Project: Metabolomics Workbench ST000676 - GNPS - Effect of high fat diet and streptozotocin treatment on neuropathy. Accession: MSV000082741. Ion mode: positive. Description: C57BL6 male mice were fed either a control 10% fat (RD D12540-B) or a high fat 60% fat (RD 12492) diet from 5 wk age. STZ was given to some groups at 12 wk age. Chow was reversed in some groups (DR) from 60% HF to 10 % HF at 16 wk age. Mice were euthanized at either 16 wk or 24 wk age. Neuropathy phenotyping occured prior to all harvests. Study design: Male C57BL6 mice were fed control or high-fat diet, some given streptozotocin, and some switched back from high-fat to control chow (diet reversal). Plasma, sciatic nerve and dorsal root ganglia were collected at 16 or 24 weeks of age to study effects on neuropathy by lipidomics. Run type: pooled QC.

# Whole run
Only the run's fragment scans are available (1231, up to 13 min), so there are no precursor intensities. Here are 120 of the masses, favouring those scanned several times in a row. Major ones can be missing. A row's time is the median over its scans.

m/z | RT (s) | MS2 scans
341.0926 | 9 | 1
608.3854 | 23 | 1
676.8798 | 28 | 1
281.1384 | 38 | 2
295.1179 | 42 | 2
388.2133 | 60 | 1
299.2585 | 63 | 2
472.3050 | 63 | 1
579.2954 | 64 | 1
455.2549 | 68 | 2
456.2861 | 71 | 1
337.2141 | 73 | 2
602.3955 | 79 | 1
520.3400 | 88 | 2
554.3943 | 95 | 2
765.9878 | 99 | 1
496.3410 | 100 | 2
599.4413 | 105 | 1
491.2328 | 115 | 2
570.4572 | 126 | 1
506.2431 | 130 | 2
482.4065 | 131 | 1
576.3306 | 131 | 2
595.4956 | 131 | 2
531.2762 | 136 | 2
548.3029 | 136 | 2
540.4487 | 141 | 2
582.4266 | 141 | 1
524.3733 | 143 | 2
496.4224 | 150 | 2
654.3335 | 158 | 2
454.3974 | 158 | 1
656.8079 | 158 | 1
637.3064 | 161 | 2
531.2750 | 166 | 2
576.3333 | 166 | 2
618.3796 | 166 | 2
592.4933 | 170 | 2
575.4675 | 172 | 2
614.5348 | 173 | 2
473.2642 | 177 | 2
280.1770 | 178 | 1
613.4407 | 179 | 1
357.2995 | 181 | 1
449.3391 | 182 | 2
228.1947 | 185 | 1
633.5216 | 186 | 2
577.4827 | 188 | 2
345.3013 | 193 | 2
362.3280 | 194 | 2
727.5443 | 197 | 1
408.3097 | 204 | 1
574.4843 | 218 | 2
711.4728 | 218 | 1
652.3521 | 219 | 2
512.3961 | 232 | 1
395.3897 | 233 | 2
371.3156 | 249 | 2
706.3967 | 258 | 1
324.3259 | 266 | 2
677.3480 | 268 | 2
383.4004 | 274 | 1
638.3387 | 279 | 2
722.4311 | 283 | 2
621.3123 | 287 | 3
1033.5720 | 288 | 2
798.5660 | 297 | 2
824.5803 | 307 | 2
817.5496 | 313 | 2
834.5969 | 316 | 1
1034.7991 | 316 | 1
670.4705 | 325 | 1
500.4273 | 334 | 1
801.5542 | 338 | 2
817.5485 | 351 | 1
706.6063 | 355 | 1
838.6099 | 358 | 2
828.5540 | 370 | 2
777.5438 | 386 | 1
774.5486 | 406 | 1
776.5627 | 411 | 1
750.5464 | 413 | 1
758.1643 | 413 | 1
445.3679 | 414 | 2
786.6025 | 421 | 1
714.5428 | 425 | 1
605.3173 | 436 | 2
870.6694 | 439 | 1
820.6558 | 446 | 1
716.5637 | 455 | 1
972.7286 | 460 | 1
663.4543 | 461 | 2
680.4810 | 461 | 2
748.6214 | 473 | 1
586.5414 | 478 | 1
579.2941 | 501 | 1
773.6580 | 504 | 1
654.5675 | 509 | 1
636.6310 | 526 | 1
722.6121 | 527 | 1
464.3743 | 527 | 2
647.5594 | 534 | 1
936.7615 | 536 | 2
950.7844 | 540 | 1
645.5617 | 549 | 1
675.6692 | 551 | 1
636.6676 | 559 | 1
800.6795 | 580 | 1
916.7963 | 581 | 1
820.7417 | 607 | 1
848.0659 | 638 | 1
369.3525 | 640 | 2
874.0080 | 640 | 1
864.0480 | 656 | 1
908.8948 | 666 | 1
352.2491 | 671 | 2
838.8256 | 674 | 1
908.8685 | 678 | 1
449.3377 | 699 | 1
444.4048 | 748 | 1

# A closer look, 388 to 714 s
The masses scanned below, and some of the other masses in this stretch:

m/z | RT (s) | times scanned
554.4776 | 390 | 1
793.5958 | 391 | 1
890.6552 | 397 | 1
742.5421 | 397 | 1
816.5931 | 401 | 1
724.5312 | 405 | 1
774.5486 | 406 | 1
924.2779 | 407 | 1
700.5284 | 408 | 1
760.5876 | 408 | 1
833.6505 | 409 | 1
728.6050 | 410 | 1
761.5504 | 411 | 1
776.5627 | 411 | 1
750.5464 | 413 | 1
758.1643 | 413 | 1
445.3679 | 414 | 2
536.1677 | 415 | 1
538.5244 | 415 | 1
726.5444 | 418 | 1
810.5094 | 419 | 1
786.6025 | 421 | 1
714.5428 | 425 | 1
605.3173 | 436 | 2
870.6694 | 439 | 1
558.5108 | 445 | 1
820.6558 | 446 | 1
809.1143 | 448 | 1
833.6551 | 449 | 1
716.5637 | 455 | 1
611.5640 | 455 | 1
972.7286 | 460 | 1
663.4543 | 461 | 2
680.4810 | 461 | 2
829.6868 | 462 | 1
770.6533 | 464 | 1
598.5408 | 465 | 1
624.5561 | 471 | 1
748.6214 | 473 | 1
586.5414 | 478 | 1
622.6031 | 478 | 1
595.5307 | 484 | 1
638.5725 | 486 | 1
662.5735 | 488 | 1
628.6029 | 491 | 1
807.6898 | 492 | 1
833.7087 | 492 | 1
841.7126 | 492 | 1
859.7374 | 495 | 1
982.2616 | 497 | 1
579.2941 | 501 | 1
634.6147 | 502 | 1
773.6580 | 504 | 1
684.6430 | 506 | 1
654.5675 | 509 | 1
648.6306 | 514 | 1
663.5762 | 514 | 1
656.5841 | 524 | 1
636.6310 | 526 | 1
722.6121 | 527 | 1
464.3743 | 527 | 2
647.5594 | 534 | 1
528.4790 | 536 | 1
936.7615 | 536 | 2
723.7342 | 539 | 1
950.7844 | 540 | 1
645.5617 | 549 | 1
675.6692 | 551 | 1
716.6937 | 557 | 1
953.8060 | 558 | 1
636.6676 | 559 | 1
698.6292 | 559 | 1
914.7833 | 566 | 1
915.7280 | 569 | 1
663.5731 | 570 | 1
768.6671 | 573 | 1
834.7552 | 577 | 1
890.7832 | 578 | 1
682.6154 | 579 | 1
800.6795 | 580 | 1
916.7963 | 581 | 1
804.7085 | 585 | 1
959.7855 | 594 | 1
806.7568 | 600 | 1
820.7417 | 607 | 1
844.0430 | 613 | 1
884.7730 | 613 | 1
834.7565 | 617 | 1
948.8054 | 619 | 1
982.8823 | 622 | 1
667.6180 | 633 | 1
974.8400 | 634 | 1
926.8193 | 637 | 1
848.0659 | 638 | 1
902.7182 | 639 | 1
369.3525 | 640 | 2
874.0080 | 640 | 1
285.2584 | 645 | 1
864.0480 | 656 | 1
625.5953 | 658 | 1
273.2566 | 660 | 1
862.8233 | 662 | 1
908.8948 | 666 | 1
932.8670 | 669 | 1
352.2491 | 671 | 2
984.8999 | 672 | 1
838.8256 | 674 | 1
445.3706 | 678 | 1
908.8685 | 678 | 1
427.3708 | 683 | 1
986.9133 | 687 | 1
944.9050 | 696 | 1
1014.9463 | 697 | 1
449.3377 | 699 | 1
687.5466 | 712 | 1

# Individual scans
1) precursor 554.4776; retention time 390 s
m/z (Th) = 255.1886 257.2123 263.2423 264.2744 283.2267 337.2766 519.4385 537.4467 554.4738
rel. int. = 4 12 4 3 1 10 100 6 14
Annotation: Likely formula C33H60O5 ([M+NH4]+, ion C33H64NO5+).
Assigned peaks:
- 554.4738 = precursor
- 519.4385 = C33H59O4+
- 257.2123 = C18H27N+•

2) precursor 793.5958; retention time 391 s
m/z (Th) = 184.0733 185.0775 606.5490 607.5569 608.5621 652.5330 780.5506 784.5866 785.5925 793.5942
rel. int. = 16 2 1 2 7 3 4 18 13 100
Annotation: Tentative composition C46H83NO7P+. The selected precursor is its M+1 isotope peak.

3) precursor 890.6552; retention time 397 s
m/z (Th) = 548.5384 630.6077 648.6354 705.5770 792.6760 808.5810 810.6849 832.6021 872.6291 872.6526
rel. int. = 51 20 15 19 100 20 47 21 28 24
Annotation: Precursor loses HPO3 to 810.6849, H3PO4 to 792.6760.

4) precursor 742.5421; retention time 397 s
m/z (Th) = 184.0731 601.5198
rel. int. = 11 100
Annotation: Tentative composition C41H77NO8P+. Class: Glycerophospholipids.
Assigned peaks:
- 601.5198 = C39H69O4+
- 184.0731 = C5H15NO4P+

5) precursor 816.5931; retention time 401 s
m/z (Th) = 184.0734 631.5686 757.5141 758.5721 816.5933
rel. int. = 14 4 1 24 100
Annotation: The ion is C48H83NO7P+.

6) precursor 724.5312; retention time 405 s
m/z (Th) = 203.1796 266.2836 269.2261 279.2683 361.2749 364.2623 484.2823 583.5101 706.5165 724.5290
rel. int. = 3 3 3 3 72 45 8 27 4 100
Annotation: Tentatively the lipid PE O-36:5 (C41H74NO7P, [M+H]+).
Assigned peaks:
- 724.5290 = precursor
- 706.5165 = C41H73NO6P+
- 583.5101 = C39H67O3+
- 484.2823 = C25H43NO6P+
- 361.2749 = C23H37O3+
- 279.2683 = C19H35O+
- 269.2261 = C20H29+
- 266.2836 = C18H36N+
- 203.1796 = C15H23+

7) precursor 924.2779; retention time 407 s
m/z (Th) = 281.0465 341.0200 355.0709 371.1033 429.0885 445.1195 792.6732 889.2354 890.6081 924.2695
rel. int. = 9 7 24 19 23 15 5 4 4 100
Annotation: Likely siloxane background ion.

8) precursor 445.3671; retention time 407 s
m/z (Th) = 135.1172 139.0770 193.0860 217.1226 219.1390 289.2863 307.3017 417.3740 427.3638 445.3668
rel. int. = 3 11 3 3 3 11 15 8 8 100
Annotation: Fragments with one fitting formula: 135.1172 C10H15+.

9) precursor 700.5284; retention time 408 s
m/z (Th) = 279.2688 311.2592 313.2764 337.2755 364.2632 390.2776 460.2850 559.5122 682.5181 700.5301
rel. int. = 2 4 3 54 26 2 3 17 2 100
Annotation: Tentatively the lipid PE O-34:3 (C39H74NO7P, [M+H]+).
Assigned peaks:
- 700.5301 = precursor
- 364.2632 = C25H34NO+
- 337.2755 = C24H35N+•
- 311.2592 = C19H35O3+

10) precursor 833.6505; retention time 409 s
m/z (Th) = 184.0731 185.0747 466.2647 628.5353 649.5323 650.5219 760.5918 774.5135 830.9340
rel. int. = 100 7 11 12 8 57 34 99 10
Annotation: Tentatively the lipid SM 44:6;O2 (C49H89N2O6P, [M+H]+).

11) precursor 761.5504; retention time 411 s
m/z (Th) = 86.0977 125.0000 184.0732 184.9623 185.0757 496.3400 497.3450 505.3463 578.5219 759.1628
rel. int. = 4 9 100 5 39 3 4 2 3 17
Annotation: Tentative composition C41H79NO9P+.

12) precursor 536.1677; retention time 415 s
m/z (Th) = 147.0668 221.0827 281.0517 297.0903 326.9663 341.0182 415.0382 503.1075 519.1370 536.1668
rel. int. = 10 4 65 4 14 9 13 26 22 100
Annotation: Likely siloxane background ion.

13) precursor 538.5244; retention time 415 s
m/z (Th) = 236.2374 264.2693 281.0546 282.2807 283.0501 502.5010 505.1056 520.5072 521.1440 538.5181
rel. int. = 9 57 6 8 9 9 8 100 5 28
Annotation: Tentatively the lipid Cer 34:1;O2 (C34H67NO3, [M+H]+). This ion alone may not settle the call.
Assigned peaks:
- 538.5181 = precursor
- 520.5072 = C34H66NO2+
- 264.2693 = C18H34N+
- 236.2374 = C16H30N+

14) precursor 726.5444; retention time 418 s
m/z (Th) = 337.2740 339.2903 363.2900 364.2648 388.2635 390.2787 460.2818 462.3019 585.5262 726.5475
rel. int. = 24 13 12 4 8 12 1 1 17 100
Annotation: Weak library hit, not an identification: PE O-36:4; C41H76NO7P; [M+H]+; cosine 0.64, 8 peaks. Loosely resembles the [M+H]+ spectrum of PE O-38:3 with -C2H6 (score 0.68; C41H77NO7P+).

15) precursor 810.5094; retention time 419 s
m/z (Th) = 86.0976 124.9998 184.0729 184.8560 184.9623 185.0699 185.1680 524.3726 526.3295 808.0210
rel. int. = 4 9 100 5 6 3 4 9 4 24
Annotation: Precursor ion composition C47H73NO8P+; no structure assigned.
Assigned peaks:
- 184.0729 = C5H15NO4P+
- 124.9998 = C2H6O4P+

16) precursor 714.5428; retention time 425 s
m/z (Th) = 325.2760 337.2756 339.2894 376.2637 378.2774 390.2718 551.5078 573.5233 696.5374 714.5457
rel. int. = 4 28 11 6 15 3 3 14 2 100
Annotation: Likely formula C40H76NO7P ([M+H]+, ion C40H77NO7P+). Class: Glycerophospholipids.
Assigned peaks:
- 714.5457 = precursor
- 573.5233 = C38H69O3+
- 551.5078 = C38H65NO+•
- 376.2637 = C26H34NO+
- 339.2894 = C21H39O3+
- 337.2756 = C24H35N+•
- 325.2760 = C23H35N+•

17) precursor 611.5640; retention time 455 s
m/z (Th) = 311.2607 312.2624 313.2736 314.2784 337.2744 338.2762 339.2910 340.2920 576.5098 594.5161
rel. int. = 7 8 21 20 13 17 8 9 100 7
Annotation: Formula candidates: C38H75O5+, score 0.17.

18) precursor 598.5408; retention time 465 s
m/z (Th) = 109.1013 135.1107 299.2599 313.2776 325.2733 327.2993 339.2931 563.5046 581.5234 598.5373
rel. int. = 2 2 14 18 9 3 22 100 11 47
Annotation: Likely formula C36H68O5 ([M+NH4]+, ion C36H72NO5+).
Assigned peaks:
- 598.5373 = precursor
- 563.5046 = C36H67O4+
- 325.2733 = C20H37O3+
- 313.2776 = C22H35N+•
- 299.2599 = C21H33N+•

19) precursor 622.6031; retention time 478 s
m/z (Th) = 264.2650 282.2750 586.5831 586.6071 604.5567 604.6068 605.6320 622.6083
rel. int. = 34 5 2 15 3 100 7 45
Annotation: Likely inorganic or metal-containing ion.

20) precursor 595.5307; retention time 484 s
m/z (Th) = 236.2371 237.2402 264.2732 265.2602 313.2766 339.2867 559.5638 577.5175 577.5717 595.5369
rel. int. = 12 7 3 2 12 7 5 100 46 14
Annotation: The ion is C37H71O5+. This ion alone may not settle the call.
Assigned peaks:
- 577.5175 = C37H69O4+

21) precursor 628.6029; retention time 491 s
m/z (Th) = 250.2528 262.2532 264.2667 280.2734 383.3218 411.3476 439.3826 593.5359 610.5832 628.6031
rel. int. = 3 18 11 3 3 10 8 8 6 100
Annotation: Lipid: Cer 42:3;O2 (C42H79NO3, [M+H-H2O]+). Sum composition; the individual chains are not resolved.
Assigned peaks:
- 628.6031 = precursor
- 264.2667 = C18H34N+
- 262.2532 = C18H32N+
- 250.2528 = C17H32N+

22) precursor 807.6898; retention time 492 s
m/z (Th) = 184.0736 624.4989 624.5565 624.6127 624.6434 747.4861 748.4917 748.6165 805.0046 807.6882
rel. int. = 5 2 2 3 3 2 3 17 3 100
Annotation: Tentatively the lipid HexCer 43:2;O2 (C49H93NO8, [M+H-H2O]+). The selected precursor is its M+1 isotope peak.

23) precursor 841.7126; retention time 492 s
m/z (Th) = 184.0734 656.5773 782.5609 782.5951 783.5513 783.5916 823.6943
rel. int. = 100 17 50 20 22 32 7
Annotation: Tentative composition C49H98N2O6P+. This scan alone may not settle the call.

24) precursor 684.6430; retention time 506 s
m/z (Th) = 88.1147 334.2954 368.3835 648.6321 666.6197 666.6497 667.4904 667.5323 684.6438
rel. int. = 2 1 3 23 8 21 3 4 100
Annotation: Likely inorganic or metal-containing ion.

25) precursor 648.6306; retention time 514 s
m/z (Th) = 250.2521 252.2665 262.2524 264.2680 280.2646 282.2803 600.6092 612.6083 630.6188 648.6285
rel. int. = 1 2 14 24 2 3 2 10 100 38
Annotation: Likely formula C42H81NO3 ([M+H]+, ion C42H82NO3+).
Assigned peaks:
- 648.6285 = precursor
- 630.6188 = C42H80NO2+
- 612.6083 = C42H78NO+
- 264.2680 = C18H34N+
- 262.2524 = C18H32N+

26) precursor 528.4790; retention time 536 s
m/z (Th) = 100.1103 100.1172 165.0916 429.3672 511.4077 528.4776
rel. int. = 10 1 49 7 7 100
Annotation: Formula candidates: C35H62NO2+, score 0.58. The first would be C35H61NO2 as [M+H]+. Fragments with one fitting formula: 165.0916 C10H13O2+.

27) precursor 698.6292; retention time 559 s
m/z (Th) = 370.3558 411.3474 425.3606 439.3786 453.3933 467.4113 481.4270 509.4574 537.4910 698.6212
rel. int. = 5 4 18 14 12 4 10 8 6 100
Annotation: Lipid: TG 39:0 (C42H80O6, [M+NH4]+). Sum composition; the individual chains are not resolved.
Assigned peaks:
- 698.6212 = precursor
- 509.4574 = C32H61O4+
- 481.4270 = C30H57O4+
- 467.4113 = C29H55O4+
- 453.3933 = C28H53O4+
- 439.3786 = C27H51O4+
- 425.3606 = C26H49O4+
- 411.3474 = C25H47O4+

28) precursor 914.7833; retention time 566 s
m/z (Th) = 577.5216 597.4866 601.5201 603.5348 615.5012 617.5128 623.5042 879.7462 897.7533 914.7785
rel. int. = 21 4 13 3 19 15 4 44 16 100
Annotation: The ion is C57H104NO7+.
Assigned peaks:
- 914.7785 = precursor
- 897.7533 = C57H101O7+
- 879.7462 = C57H99O6+
- 617.5128 = C39H69O5+
- 603.5348 = C39H71O4+
- 601.5201 = C39H69O4+
- 597.4866 = C39H65O4+
- 577.5216 = C40H67NO+•

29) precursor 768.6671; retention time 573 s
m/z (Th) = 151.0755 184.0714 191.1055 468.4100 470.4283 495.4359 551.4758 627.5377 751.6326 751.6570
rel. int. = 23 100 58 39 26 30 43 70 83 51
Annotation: Not annotated.

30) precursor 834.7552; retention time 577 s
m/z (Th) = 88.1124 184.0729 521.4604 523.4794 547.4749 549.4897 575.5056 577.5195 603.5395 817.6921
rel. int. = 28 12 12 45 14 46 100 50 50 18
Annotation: The ion is C52H100NO6+. Class: Glycerolipids.
Assigned peaks:
- 577.5195 = C37H69O4+
- 575.5056 = C37H67O4+
- 549.4897 = C35H65O4+

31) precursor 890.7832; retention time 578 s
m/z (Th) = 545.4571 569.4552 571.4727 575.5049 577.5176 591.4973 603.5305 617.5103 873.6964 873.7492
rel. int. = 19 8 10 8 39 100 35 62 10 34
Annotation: Likely formula C55H100O7 ([M+NH4]+, ion C55H104NO7+). Class: Glycerolipids.
Assigned peaks:
- 873.7492 = C55H101O7+
- 617.5103 = C39H69O5+
- 603.5305 = C39H71O4+
- 591.4973 = C37H67O5+
- 577.5176 = C37H69O4+
- 575.5049 = C37H67O4+
- 545.4571 = C35H61O4+

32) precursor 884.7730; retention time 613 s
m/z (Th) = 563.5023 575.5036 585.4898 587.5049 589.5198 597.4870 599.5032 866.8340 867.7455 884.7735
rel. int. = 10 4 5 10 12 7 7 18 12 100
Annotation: [M+NH4]+ of TG 53:5, C56H98O6 (rule-based lipid annotation).
Assigned peaks:
- 884.7735 = precursor
- 867.7455 = C56H99O6+
- 599.5032 = C39H67O4+
- 597.4870 = C39H65O4+
- 589.5198 = C38H69O4+
- 587.5049 = C38H67O4+
- 585.4898 = C38H65O4+
- 575.5036 = C37H67O4+
- 563.5023 = C36H67O4+

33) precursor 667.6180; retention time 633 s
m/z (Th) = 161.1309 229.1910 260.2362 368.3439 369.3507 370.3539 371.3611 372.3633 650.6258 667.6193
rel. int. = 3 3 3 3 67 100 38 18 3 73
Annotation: Formula candidates: C44H79N2O2+, score 0.15.

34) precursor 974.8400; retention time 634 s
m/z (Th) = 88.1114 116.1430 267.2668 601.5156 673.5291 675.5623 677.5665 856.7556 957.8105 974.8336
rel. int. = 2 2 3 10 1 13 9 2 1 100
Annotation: Tentative composition C58H113NNaO8+. This ion alone may not settle the call.
Assigned peaks:
- 974.8336 = precursor
- 957.8105 = C58H110NaO8+
- 856.7556 = C51H102NO8+
- 601.5156 = C37H70NaO4+
- 267.2668 = C18H35O+
- 116.1430 = C7H18N+
- 88.1114 = C5H14N+

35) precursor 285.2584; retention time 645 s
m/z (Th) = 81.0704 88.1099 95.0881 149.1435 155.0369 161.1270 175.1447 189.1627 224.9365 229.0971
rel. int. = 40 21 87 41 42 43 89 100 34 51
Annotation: Tentative composition C21H33+.

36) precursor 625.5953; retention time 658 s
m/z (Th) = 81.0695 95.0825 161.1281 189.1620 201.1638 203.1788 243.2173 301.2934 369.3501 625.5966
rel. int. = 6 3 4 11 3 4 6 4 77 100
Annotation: Formula candidates: C43H77O2+, score 0.74. The first would be C43H76O2 as [M+H]+. Assuming C43H77O2+: fragment formulas: 369.3501 C27H45+, 203.1788 C15H23+, 201.1638 C15H21+, 81.0695 C6H9+.

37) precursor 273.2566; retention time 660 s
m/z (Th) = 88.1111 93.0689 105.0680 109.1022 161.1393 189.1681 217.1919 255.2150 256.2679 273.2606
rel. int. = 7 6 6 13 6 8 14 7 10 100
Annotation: Precursor loses C4H8 to 217.1919. Fragments with one fitting formula: 93.0689 C7H9+.

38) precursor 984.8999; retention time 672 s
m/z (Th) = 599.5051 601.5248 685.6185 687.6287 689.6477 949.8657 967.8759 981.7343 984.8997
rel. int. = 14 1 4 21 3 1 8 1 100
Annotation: The ion is C63H118NO6+.
Assigned peaks:
- 984.8997 = precursor
- 687.6287 = C45H83O4+
- 599.5051 = C39H67O4+

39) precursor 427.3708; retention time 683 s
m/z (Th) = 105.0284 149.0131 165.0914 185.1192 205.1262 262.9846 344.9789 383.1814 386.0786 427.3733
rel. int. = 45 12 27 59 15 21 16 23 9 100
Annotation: Fragments with one fitting formula: 165.0914 C10H13O2+.

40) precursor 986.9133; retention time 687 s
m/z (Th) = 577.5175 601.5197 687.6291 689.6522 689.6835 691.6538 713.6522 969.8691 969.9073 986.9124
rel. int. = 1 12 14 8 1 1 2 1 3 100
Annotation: Tentative composition C63H120NO6+.
Assigned peaks:
- 986.9124 = precursor
- 969.9073 = C63H119NO5+•
- 687.6291 = C45H83O4+
- 601.5197 = C39H69O4+
- 577.5175 = C37H69O4+

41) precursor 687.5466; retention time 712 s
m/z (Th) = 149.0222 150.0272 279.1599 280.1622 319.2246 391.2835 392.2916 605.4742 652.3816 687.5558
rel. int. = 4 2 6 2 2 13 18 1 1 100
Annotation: Formula candidates: C38H76N2O6P+, score 0.29.

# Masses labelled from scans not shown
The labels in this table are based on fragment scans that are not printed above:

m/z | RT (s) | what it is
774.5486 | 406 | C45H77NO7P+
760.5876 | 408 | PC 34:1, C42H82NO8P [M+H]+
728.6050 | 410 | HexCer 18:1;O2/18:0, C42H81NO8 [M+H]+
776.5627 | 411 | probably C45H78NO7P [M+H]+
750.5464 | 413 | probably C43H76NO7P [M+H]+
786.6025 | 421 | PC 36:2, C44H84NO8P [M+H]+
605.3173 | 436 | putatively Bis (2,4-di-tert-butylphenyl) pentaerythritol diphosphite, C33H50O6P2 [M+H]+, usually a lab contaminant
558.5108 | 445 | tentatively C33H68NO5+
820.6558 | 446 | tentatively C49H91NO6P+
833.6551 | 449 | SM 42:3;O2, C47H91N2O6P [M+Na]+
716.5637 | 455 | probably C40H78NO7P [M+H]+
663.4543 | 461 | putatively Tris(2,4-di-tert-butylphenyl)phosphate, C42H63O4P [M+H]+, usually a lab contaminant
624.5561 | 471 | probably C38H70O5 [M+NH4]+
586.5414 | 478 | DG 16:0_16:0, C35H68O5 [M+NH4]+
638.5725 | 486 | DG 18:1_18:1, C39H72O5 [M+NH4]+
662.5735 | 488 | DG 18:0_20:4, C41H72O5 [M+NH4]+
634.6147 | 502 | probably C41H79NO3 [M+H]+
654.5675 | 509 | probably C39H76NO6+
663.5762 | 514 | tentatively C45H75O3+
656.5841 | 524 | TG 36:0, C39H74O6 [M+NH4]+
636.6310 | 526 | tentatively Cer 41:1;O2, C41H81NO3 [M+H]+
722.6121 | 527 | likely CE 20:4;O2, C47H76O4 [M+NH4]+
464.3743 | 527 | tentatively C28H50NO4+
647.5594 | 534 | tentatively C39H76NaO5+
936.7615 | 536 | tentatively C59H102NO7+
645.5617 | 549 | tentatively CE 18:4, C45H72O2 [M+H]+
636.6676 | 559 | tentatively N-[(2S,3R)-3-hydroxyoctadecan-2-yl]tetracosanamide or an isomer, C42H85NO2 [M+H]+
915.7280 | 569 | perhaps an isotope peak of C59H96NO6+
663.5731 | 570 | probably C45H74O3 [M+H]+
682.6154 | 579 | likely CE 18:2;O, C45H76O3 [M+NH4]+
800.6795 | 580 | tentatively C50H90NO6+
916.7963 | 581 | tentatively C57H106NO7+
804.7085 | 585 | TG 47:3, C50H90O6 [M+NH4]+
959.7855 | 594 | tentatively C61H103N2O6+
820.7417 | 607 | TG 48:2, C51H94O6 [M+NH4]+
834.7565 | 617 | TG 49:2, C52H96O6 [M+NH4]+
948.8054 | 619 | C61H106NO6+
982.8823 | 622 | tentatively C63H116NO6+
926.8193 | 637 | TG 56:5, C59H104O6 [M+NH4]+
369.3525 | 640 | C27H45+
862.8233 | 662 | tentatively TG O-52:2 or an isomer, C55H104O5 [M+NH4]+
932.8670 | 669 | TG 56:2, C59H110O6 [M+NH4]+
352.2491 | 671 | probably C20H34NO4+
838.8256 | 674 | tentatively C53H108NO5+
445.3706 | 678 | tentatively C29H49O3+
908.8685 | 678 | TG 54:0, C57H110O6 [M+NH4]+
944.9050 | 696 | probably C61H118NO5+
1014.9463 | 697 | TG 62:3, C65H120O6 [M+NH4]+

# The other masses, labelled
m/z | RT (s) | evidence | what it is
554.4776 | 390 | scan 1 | probably C33H60O5 [M+NH4]+
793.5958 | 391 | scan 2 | perhaps an isotope peak of C46H83NO7P+
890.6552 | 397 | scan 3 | unknown
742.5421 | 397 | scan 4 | tentatively C41H77NO8P+
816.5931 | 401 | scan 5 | probably C48H83NO7P+
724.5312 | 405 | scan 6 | tentatively PE O-36:5, C41H74NO7P [M+H]+
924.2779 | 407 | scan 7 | probably a siloxane background ion
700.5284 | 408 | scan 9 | tentatively PE O-34:3, C39H74NO7P [M+H]+
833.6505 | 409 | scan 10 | tentatively SM 44:6;O2, C49H89N2O6P [M+H]+
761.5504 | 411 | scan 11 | perhaps an isotope peak of C41H79NO9P+
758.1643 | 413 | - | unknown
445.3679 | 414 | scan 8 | unknown
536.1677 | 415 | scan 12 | probably a siloxane background ion
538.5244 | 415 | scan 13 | tentatively Cer 34:1;O2, C34H67NO3 [M+H]+
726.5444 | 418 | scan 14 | unknown
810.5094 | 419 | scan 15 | C47H73NO8P+
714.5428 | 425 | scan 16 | probably C40H76NO7P [M+H]+
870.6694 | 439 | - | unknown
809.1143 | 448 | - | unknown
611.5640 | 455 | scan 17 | unknown
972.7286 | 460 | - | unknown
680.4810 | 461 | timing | probably [M+NH4]+ of the molecule that gives 663.4543 (putatively Tris(2,4-di-tert-butylphenyl)phosphate), usually a lab contaminant
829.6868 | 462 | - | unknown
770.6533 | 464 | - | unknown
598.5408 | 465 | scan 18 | probably C36H68O5 [M+NH4]+
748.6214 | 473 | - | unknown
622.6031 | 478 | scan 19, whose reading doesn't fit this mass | unknown
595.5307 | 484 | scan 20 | probably C37H71O5+
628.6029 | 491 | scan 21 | Cer 42:3;O2, C42H79NO3 [M+H-H2O]+
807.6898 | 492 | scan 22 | perhaps an isotope peak of C49H92NO7+
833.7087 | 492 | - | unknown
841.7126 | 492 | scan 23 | tentatively C49H98N2O6P+
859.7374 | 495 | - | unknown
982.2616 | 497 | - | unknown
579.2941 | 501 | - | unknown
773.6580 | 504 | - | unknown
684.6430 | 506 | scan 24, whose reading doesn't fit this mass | unknown
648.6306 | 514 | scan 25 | probably C42H81NO3 [M+H]+
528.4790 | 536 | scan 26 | unknown
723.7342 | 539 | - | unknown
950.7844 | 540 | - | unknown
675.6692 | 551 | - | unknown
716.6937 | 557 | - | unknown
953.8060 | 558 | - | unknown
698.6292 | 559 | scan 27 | TG 39:0, C42H80O6 [M+NH4]+
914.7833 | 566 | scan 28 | C57H104NO7+
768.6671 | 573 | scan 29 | unknown
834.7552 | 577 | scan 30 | C52H100NO6+
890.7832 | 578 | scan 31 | probably C55H100O7 [M+NH4]+
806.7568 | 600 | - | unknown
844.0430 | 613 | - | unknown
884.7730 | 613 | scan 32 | TG 53:5, C56H98O6 [M+NH4]+
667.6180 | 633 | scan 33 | unknown
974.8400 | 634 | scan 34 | tentatively C58H113NNaO8+
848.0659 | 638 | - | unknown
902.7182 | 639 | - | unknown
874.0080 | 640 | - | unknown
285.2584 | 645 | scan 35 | tentatively C21H33+
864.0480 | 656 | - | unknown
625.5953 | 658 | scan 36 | unknown
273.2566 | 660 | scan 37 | unknown
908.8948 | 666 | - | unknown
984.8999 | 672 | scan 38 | C63H118NO6+
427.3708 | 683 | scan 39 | unknown
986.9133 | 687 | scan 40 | tentatively C63H120NO6+
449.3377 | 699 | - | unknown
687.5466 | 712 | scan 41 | unknown

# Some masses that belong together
- At 461 s, 2 masses probably come from one molecule, putatively Tris(2,4-di-tert-butylphenyl)phosphate (C42H63O4P), usually a lab contaminant: 663.4543 [M+H]+ and 680.4810 [M+NH4]+.